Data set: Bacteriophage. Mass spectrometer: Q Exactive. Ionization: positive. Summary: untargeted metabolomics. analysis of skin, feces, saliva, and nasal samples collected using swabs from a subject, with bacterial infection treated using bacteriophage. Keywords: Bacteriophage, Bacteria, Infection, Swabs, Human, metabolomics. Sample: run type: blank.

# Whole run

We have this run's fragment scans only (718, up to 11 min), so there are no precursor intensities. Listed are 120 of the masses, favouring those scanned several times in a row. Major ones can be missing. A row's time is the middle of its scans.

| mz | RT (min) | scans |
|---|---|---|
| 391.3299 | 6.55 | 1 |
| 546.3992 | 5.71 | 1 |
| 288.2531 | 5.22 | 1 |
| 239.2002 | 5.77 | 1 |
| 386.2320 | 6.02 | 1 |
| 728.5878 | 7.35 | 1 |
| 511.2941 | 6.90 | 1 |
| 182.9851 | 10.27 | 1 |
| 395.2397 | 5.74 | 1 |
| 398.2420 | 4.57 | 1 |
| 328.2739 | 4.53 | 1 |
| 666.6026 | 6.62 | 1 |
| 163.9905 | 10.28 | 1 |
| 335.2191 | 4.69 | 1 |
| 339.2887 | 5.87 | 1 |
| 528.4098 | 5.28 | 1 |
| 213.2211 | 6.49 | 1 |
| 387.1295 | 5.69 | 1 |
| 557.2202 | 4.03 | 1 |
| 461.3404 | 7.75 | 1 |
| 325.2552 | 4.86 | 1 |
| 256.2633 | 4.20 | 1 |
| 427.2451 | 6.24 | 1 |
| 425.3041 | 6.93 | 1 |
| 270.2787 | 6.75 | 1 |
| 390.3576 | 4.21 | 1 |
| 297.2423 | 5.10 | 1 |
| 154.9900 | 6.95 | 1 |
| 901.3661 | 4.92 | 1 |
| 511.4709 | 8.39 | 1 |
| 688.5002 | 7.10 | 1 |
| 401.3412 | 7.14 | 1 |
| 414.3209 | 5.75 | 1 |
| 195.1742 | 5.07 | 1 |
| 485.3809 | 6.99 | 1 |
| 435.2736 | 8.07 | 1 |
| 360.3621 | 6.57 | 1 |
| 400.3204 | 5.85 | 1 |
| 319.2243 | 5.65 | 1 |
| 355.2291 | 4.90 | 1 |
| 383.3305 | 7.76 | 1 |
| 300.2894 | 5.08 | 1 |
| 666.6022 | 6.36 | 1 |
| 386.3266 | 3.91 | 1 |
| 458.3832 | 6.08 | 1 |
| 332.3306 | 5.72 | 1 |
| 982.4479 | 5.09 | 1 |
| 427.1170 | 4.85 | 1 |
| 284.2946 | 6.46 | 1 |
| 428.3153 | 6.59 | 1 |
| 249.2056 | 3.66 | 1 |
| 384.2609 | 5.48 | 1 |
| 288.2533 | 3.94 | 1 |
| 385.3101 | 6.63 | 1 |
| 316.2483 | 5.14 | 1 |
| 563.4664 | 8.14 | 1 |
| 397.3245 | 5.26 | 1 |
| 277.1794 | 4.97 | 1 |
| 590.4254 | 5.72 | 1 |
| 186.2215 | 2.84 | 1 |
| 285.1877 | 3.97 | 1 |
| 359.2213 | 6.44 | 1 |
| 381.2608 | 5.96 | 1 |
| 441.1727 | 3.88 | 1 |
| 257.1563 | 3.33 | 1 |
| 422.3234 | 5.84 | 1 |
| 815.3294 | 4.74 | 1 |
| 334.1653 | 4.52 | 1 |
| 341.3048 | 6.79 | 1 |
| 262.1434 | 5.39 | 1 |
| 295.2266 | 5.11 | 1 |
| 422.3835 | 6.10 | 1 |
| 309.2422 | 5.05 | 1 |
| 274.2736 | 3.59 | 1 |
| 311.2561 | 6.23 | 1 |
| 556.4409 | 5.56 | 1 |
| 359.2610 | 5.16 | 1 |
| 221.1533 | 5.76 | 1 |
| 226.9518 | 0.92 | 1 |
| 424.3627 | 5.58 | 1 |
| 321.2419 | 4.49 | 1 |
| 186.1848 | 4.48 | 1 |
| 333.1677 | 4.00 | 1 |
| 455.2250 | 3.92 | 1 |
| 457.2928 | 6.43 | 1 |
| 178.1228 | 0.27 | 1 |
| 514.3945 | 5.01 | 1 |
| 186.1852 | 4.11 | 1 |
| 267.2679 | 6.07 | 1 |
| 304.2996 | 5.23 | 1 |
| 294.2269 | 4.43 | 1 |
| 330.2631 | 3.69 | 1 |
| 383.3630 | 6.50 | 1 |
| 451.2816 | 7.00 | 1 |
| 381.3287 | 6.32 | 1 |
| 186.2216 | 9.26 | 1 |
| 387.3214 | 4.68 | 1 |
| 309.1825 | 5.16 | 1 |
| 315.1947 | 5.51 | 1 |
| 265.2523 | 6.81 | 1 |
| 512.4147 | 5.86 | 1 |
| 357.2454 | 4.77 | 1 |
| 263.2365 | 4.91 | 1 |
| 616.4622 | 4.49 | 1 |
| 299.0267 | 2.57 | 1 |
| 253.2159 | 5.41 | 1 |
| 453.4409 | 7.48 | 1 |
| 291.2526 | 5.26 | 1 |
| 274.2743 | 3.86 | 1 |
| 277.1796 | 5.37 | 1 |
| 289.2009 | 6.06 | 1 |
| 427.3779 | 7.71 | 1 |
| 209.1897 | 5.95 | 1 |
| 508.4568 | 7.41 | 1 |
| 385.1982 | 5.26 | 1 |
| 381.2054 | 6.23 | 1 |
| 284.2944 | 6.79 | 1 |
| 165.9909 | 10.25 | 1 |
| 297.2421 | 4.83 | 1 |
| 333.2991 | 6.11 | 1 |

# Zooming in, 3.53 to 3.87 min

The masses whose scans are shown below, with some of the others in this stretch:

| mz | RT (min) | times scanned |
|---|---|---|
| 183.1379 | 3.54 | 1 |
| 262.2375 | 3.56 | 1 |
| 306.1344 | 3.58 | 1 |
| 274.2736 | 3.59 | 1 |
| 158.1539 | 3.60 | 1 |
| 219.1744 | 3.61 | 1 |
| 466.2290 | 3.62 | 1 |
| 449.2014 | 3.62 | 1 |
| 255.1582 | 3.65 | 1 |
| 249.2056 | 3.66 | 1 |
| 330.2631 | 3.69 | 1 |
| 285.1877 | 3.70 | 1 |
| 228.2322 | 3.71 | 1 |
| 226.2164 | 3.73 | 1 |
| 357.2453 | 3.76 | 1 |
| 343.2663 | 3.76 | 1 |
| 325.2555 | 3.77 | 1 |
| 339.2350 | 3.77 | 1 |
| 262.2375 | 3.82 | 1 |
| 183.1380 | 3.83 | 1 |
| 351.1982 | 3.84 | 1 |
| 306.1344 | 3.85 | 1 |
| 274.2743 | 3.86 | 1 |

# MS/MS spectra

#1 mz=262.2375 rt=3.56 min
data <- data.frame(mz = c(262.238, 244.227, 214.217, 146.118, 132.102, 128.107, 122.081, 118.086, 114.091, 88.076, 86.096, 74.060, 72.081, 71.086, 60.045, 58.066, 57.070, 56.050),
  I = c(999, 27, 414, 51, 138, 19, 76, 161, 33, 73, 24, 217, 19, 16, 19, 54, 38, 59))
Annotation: The ion is C14H32NO3+.
Peak assignments: 56.050 C3H6N+ | 57.070 C4H9+ | 58.066 C3H8N+ | 60.045 C2H6NO+ | 72.081 C4H10N+ (loss of C10H22O3) | 74.060 C3H8NO+ (loss of C11H24O2) | 86.096 C5H12N+ (loss of C9H20O3) | 88.076 C4H10NO+ (loss of C10H22O2) | 114.091 C6H12NO+ | 118.086 C5H12NO2+ (loss of C9H20O) | 122.081 C4H12NO3+ (loss of C10H20) | 128.107 C7H14NO+ | 132.102 C6H14NO2+ (loss of C8H18O) | 146.118 C7H16NO2+ (loss of C7H16O) | 214.217 C13H28NO+ (loss of CH4O2) | 244.227 C14H30NO2+ (loss of H2O) | 262.238 C14H32NO3+ (precursor)

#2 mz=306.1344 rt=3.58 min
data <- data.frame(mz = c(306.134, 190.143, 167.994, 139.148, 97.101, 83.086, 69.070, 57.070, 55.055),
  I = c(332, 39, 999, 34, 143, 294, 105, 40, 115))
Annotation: Best ion formula, uncertain: C17H24NS2+.
Peak assignments: 55.055 C4H7+ | 69.070 C5H9+ | 83.086 C6H11+ | 97.101 C7H13+ | 167.994 C7H6NS2+ (loss of C10H18) | 306.134 C17H24NS2+ (precursor)

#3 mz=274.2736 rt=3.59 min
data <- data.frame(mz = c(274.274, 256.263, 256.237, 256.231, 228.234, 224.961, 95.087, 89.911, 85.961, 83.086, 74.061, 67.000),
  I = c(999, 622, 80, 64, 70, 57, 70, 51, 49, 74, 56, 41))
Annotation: Likely formula C16H35NO2 ([M+H]+, ion C16H36NO2+).
Peak assignments: 74.061 C3H8NO+ | 83.086 C6H11+ | 256.263 C16H34NO+ (loss of H2O) | 274.274 C16H36NO2+ (precursor)

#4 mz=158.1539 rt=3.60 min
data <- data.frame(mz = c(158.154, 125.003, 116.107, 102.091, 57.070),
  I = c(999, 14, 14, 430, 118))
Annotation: Likely formula C9H19NO ([M+H]+, ion C9H20NO+).
Peak assignments: 57.070 C4H9+ (loss of C5H11NO) | 102.091 C5H12NO+ (loss of C4H8) | 158.154 C9H20NO+ (precursor)

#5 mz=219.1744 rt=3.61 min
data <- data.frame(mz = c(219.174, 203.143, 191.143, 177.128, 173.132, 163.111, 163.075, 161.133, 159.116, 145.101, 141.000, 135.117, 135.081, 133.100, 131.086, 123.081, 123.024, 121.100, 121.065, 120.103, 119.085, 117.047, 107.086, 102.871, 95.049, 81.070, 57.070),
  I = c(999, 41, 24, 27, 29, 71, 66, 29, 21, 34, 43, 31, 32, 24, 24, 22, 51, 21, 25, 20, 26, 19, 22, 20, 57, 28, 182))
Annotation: The ion is C15H23O+.
Peak assignments: 57.070 C4H9+ (loss of C11H14O) | 81.070 C6H9+ (loss of C9H14O) | 95.049 C6H7O+ (loss of C9H16) | 107.086 C8H11+ (loss of C7H12O) | 119.085 C9H11+ (loss of C6H12O) | 121.065 C8H9O+ (loss of C7H14) | 123.081 C8H11O+ (loss of C7H12) | 131.086 C10H11+ (loss of C5H12O) | 133.100 C10H13+ (loss of C5H10O) | 135.081 C9H11O+ (loss of C6H12) | 135.117 C10H15+ (loss of C5H8O) | 145.101 C11H13+ (loss of C4H10O) | 159.116 C12H15+ (loss of C3H8O) | 161.133 C12H17+ (loss of C3H6O) | 163.111 C11H15O+ (loss of C4H8) | 173.132 C13H17+ (loss of C2H6O) | 177.128 C12H17O+ (loss of C3H6) | 191.143 C13H19O+ (loss of C2H4) | 203.143 C14H19O+ (loss of CH4) | 219.174 C15H23O+ (precursor)

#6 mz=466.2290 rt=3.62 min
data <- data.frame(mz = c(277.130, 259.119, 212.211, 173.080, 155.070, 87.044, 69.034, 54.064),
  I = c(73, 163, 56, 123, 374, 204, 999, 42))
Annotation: [M+NH4]+ of C20H32O11; best candidate, uncertain: CC(O)CC(=O)OC(C)CC(=O)OC(C)CC(=O)OC(C)CC(=O)OC(C)CC(=O)O. Class: Carboxylic acids and derivatives.
Ranked candidates for C20H32O11 [M+NH4]+: CC(O)CC(=O)OC(C)CC(=O)OC(C)CC(=O)OC(C)CC(=O)OC(C)CC(=O)O: 0.67 | other: 0.33
Peak assignments: 69.034 C4H5O+ | 87.044 C4H7O2+ | 155.070 C8H11O3+ | 173.080 C8H13O4+ | 259.119 C12H19O6+

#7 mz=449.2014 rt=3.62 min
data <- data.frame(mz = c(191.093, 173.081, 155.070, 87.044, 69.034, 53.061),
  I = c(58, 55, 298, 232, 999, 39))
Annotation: Elutes with scan 6, and the two masses fit one molecule, C20H32O11, as [M+NH4]+ there and [M+H]+ here. [M+H]+ of C20H32O11, probably CC(O)CC(=O)OC(C)CC(=O)OC(C)CC(=O)OC(C)CC(=O)OC(C)CC(=O)O.
Ranked candidates for C20H32O11 [M+H]+: CC(O)CC(=O)OC(C)CC(=O)OC(C)CC(=O)OC(C)CC(=O)OC(C)CC(=O)O: 0.77 | other: 0.23
Peak assignments: 69.034 C4H5O+ | 87.044 C4H7O2+ | 155.070 C8H11O3+ | 173.081 C8H13O4+

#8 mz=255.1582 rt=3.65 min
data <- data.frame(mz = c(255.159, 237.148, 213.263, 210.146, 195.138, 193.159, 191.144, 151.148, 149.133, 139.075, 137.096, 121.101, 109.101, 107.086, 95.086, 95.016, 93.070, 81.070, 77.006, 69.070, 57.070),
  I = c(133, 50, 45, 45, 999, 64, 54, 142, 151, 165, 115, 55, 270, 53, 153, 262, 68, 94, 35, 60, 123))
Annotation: Likely formula C14H22O4 ([M+H]+, ion C14H23O4+).
Peak assignments: 57.070 C4H9+ (loss of C10H14O4) | 69.070 C5H9+ (loss of C9H14O4) | 81.070 C6H9+ (loss of C8H14O4) | 93.070 C7H9+ (loss of C7H14O4) | 95.086 C7H11+ (loss of C7H12O4) | 107.086 C8H11+ (loss of C6H12O4) | 109.101 C8H13+ (loss of C6H10O4) | 121.101 C9H13+ (loss of C5H10O4) | 137.096 C9H13O+ (loss of C5H10O3) | 139.075 C8H11O2+ (loss of C6H12O2) | 149.133 C11H17+ (loss of C3H6O4) | 151.148 C11H19+ (loss of C3H4O4) | 193.159 C13H21O+ (loss of CH2O3) | 195.138 C12H19O2+ (loss of C2H4O2) | 237.148 C14H21O3+ (loss of H2O) | 255.159 C14H23O4+ (precursor)

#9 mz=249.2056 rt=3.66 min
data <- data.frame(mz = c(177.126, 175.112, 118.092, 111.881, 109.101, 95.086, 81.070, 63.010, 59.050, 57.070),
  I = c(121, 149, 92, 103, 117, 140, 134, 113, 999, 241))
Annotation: Best ion formula, uncertain: C13H29O4+.
Ranked candidates for C13H28O4 [M+H]+: 1-[1-(1-butoxypropan-2-yloxy)propan-2-yloxy]propan-1-ol, CCCCOCC(C)OCC(C)OC(O)CC: 0.14 | Tri(propylene glycol) butyl ether, CCCCOCC(C)OCC(C)OCC(C)O: 0.05 | Tripropylene glycol butyl ether, CCCCOC(CC)OC(C)COC(O)CC: 0.04 | other: 0.77
Peak assignments: 57.070 C4H9+ (loss of C9H20O4) | 59.050 C3H7O+ (loss of C10H22O3) | 81.070 C6H9+ | 95.086 C7H11+ | 109.101 C8H13+

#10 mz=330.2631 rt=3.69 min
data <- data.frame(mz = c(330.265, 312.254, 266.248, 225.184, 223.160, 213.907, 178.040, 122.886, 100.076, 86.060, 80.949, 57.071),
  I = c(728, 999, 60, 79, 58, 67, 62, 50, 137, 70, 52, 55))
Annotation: Likely formula C18H35NO4 ([M+H]+, ion C18H36NO4+).
Peak assignments: 57.071 C4H9+ | 86.060 C4H8NO+ | 100.076 C5H10NO+ | 225.184 C14H25O2+ (loss of C4H11NO2) | 266.248 C17H32NO+ (loss of CH2O2 + H2O) | 312.254 C18H34NO3+ (loss of H2O) | 330.265 C18H36NO4+ (precursor)

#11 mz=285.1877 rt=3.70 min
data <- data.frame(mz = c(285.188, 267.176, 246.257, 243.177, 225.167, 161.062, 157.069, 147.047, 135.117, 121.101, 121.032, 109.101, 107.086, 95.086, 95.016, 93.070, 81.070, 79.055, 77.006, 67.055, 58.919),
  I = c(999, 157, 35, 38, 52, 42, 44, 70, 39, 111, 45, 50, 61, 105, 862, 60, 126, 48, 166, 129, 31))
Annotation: Fragments with one fitting formula: 121.101 C9H13+, 109.101 C8H13+, 107.086 C8H11+, 95.086 C7H11+, 93.070 C7H9+, 81.070 C6H9+, 79.055 C6H7+, 67.055 C5H7+. Formula candidates: C16H29O2S+, score 0.38. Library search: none.

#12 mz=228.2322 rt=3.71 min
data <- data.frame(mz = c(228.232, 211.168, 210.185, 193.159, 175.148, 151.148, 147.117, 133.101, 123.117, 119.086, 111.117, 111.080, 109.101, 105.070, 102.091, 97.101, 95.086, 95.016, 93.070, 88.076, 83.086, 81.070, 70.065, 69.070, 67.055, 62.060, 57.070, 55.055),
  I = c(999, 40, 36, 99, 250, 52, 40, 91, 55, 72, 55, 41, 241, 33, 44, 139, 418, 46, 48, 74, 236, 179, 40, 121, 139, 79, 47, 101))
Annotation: Likely formula C14H29NO ([M+H]+, ion C14H30NO+).
Ranked candidates for C14H29NO [M+H]+: 2-aminotetradec-3-en-1-ol, CCCCCCCCCCC=CC(N)CO: 0.27 | other: 0.73
Peak assignments: 55.055 C4H7+ (loss of C10H23NO) | 57.070 C4H9+ (loss of C10H21NO) | 62.060 C2H8NO+ (loss of C12H22) | 67.055 C5H7+ | 69.070 C5H9+ (loss of C9H21NO) | 70.065 C4H8N+ (loss of C10H22O) | 81.070 C6H9+ | 83.086 C6H11+ (loss of C8H19NO) | 88.076 C4H10NO+ (loss of C10H20) | 93.070 C7H9+ | 95.086 C7H11+ | 97.101 C7H13+ (loss of C7H17NO) | 102.091 C5H12NO+ (loss of C9H18) | 109.101 C8H13+ | 111.080 C7H11O+ | 111.117 C8H15+ (loss of C6H15NO) | 123.117 C9H15+ | 151.148 C11H19+ | 228.232 C14H30NO+ (precursor)

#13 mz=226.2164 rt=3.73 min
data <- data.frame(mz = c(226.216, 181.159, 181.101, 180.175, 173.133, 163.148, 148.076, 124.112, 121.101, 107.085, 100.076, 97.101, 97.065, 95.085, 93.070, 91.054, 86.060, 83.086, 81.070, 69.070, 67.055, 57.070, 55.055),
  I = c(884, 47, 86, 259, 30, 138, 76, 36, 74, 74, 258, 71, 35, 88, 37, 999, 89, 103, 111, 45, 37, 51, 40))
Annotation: The ion is C14H28NO+.
Peak assignments: 55.055 C4H7+ (loss of C10H21NO) | 57.070 C4H9+ (loss of C10H19NO) | 69.070 C5H9+ (loss of C9H19NO) | 81.070 C6H9+ (loss of C8H19NO) | 83.086 C6H11+ (loss of C8H17NO) | 86.060 C4H8NO+ (loss of C10H20) | 91.054 C7H7+ | 95.085 C7H11+ (loss of C7H17NO) | 97.101 C7H13+ (loss of C7H15NO) | 100.076 C5H10NO+ (loss of C9H18) | 107.085 C8H11+ | 121.101 C9H13+ | 163.148 C12H19+ | 180.175 C12H22N+ (loss of C2H6O) | 181.159 C12H21O+ (loss of C2H7N) | 226.216 C14H28NO+ (precursor)

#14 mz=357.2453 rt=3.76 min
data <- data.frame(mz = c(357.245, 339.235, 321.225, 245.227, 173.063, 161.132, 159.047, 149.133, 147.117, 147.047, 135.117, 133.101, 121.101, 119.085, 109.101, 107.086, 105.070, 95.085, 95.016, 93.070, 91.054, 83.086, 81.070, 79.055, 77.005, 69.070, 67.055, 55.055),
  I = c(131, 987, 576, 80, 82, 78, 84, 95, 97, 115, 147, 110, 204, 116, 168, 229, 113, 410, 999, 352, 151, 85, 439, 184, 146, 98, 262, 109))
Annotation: Neutral losses: H2O to 339.235, 2 H2O to 321.225. Formula candidates: C20H37O3S+, score 0.85. Assuming C20H37O3S+: peaks explained: 339.235 C20H35O2S+, 321.225 C20H33OS+, 245.227 C18H29+, 173.063 C8H13O2S+, 161.132 C12H17+, 159.047 C7H11O2S+, 149.133 C11H17+, 147.117 C11H15+, 147.047 C6H11O2S+, 135.117 C10H15+, 133.101 C10H13+, 121.101 C9H13+, 119.085 C9H11+, 109.101 C8H13+, 107.086 C8H11+, 105.070 C8H9+, 95.085 C7H11+, 95.016 C2H7O2S+, 93.070 C7H9+, 91.054 C7H7+, 83.086 C6H11+, 81.070 C6H9+, 79.055 C6H7+, 77.005 C2H5OS+, 69.070 C5H9+, 67.055 C5H7+, 55.055 C4H7+. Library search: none. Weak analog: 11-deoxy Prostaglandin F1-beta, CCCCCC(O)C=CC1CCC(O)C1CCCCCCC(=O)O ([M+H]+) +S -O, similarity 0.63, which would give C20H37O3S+.

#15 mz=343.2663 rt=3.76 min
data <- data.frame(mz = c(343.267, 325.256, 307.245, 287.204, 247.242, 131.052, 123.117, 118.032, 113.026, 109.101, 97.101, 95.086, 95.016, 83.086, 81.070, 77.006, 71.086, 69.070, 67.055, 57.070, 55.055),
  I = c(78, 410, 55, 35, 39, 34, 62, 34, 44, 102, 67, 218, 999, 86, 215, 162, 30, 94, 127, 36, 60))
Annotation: Likely formula C20H38O2S ([M+H]+, ion C20H39O2S+).
Ranked candidates for C20H38O2S [M+H]+: CCCCCC=CCC=CCCCCCCCCS(=O)CCO (in silico): 0.18 | other: 0.82
Peak assignments: 55.055 C4H7+ | 67.055 C5H7+ | 69.070 C5H9+ | 77.006 C2H5OS+ | 81.070 C6H9+ | 83.086 C6H11+ | 95.016 C2H7O2S+ | 95.086 C7H11+ | 97.101 C7H13+ | 109.101 C8H13+ | 123.117 C9H15+ | 307.245 C20H35S+ (loss of 2 H2O) | 325.256 C20H37OS+ (loss of H2O) | 343.267 C20H39O2S+ (precursor)

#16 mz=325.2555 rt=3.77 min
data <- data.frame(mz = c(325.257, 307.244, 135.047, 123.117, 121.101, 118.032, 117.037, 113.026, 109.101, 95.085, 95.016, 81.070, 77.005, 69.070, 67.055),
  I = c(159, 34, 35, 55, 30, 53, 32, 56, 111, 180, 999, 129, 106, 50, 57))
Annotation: Elutes with scan 15, and together they fit one molecule, C20H38O2S, as [M+H]+ there and [M+H-H2O]+ here. So this ion is probably C20H37OS+.

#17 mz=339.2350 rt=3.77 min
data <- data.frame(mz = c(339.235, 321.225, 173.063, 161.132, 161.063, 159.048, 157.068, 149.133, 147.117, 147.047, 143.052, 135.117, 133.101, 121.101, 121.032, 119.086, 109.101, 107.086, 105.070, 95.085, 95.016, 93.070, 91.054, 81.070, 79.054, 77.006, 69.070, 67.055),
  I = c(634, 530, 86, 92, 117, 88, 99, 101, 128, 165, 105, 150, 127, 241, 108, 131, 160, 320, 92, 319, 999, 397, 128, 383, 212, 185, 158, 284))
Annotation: Precursor ion composition C20H35O2S+; no structure assigned.
Peak assignments: 67.055 C5H7+ | 69.070 C5H9+ | 77.006 C2H5OS+ | 79.054 C6H7+ | 81.070 C6H9+ | 91.054 C7H7+ | 93.070 C7H9+ | 95.016 C2H7O2S+ | 95.085 C7H11+ | 105.070 C8H9+ | 107.086 C8H11+ | 109.101 C8H13+ | 119.086 C9H11+ | 121.032 C4H9O2S+ | 121.101 C9H13+ | 133.101 C10H13+ | 135.117 C10H15+ | 143.052 C7H11OS+ (loss of C13H24O) | 147.047 C6H11O2S+ (loss of C14H24) | 147.117 C11H15+ (loss of C9H20O2S) | 149.133 C11H17+ (loss of C9H18O2S) | 157.068 C8H13OS+ (loss of C12H22O) | 159.048 C7H11O2S+ (loss of C13H24) | 161.063 C7H13O2S+ (loss of C13H22) | 161.132 C12H17+ (loss of C8H18O2S) | 173.063 C8H13O2S+ (loss of C12H22) | 321.225 C20H33OS+ (loss of H2O) | 339.235 C20H35O2S+ (precursor)

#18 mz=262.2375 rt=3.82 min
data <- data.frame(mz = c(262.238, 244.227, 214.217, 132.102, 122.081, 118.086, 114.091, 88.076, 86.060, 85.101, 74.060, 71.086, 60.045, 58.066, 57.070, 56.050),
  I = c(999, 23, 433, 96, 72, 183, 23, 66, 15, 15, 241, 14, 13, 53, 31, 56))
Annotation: The ion is C14H32NO3+.
Peak assignments: 56.050 C3H6N+ | 57.070 C4H9+ | 58.066 C3H8N+ | 74.060 C3H8NO+ (loss of C11H24O2) | 88.076 C4H10NO+ (loss of C10H22O2) | 114.091 C6H12NO+ | 118.086 C5H12NO2+ (loss of C9H20O) | 122.081 C4H12NO3+ (loss of C10H20) | 132.102 C6H14NO2+ (loss of C8H18O) | 214.217 C13H28NO+ (loss of CH4O2) | 244.227 C14H30NO2+ (loss of H2O) | 262.238 C14H32NO3+ (precursor)

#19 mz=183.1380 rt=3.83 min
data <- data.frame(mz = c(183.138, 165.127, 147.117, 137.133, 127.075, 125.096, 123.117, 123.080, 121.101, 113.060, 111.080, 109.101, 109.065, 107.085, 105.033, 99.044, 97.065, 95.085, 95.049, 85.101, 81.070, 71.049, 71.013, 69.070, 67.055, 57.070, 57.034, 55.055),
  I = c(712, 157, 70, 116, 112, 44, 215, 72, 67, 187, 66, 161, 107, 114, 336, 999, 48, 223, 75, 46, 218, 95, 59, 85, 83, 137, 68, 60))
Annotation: Likely formula C11H18O2 ([M+H]+, ion C11H19O2+).
Peak assignments: 55.055 C4H7+ (loss of C7H12O2) | 57.034 C3H5O+ (loss of C8H14O) | 57.070 C4H9+ (loss of C7H10O2) | 67.055 C5H7+ (loss of C6H12O2) | 69.070 C5H9+ (loss of C6H10O2) | 71.013 C3H3O2+ (loss of C8H16) | 71.049 C4H7O+ (loss of C7H12O) | 81.070 C6H9+ (loss of C5H10O2) | 85.101 C6H13+ (loss of C5H6O2) | 95.049 C6H7O+ (loss of C5H12O) | 95.085 C7H11+ (loss of C4H8O2) | 97.065 C6H9O+ (loss of C5H10O) | 99.044 C5H7O2+ (loss of C6H12) | 107.085 C8H11+ (loss of C3H8O2) | 109.065 C7H9O+ (loss of C4H10O) | 109.101 C8H13+ (loss of C3H6O2) | 111.080 C7H11O+ (loss of C4H8O) | 113.060 C6H9O2+ (loss of C5H10) | 121.101 C9H13+ (loss of C2H6O2) | 123.080 C8H11O+ (loss of C3H8O) | 123.117 C9H15+ (loss of C2H4O2) | 125.096 C8H13O+ (loss of C3H6O) | 127.075 C7H11O2+ (loss of C4H8) | 137.133 C10H17+ (loss of CH2O2) | 147.117 C11H15+ (loss of 2 H2O) | 165.127 C11H17O+ (loss of H2O) | 183.138 C11H19O2+ (precursor)

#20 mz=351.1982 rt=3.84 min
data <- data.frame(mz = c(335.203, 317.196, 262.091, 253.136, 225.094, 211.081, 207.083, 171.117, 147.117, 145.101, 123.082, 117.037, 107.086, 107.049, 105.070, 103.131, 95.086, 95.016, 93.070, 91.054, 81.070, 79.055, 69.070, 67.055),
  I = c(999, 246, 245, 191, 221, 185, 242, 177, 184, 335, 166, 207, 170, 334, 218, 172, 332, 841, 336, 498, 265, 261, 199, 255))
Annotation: Best ion formula, uncertain: C20H31O3S+.
Peak assignments: 67.055 C5H7+ | 69.070 C5H9+ | 79.055 C6H7+ | 81.070 C6H9+ | 91.054 C7H7+ | 93.070 C7H9+ | 95.016 C2H7O2S+ | 95.086 C7H11+ | 105.070 C8H9+ | 107.049 C7H7O+ | 107.086 C8H11+ | 117.037 C5H9OS+ | 145.101 C11H13+ | 147.117 C11H15+ | 171.117 C13H15+ (loss of C7H16O3S) | 207.083 C12H15OS+ (loss of C8H16O2) | 225.094 C12H17O2S+ (loss of C8H14O)

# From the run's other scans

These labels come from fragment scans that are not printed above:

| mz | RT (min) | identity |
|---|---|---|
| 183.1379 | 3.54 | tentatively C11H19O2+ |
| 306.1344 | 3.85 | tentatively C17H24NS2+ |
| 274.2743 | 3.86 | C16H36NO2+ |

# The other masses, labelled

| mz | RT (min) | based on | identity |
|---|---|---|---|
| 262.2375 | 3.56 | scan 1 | C14H32NO3+ |
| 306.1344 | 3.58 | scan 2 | tentatively C17H24NS2+ |
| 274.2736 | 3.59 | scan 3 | probably C16H35NO2 [M+H]+ |
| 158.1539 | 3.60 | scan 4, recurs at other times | probably C9H19NO [M+H]+ (perhaps background, or a peak's tail) |
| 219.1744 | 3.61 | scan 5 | C15H23O+ |
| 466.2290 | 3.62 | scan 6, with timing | probably [M+NH4]+ of the molecule that gives 449.2014 (C20H32O11) |
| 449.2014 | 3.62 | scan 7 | likely CC(O)CC(=O)OC(C)CC(=O)OC(C)CC(=O)OC(C)CC(=O)OC(C)CC(=O)O, C20H32O11 [M+H]+ |
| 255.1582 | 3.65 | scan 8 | probably C14H22O4 [M+H]+ |
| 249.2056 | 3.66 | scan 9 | tentatively C13H29O4+ |
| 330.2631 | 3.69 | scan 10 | probably C18H35NO4 [M+H]+ |
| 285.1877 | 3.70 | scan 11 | unknown |
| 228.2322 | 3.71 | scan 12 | probably C14H29NO [M+H]+ |
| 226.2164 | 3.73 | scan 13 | C14H28NO+ |
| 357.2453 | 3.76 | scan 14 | unknown |
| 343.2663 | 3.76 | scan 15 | probably C20H38O2S [M+H]+ |
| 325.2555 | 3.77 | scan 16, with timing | probably [M+H-H2O]+ of the molecule that gives 343.2663 (C20H38O2S) |
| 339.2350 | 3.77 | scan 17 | C20H35O2S+ |
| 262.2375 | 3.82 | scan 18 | C14H32NO3+ |
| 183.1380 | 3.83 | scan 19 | probably C11H18O2 [M+H]+ |
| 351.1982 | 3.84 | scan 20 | tentatively C20H31O3S+ |

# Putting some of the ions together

- At 3.62 min, 2 masses probably come from one molecule, likely CC(O)CC(=O)OC(C)CC(=O)OC(C)CC(=O)OC(C)CC(=O)OC(C)CC(=O)O (C20H32O11): 449.2014 [M+H]+ and 466.2290 [M+NH4]+.
- At 3.76 min, 2 masses probably come from one molecule, C20H38O2S: 343.2663 [M+H]+ and 325.2555 [M+H-H2O]+.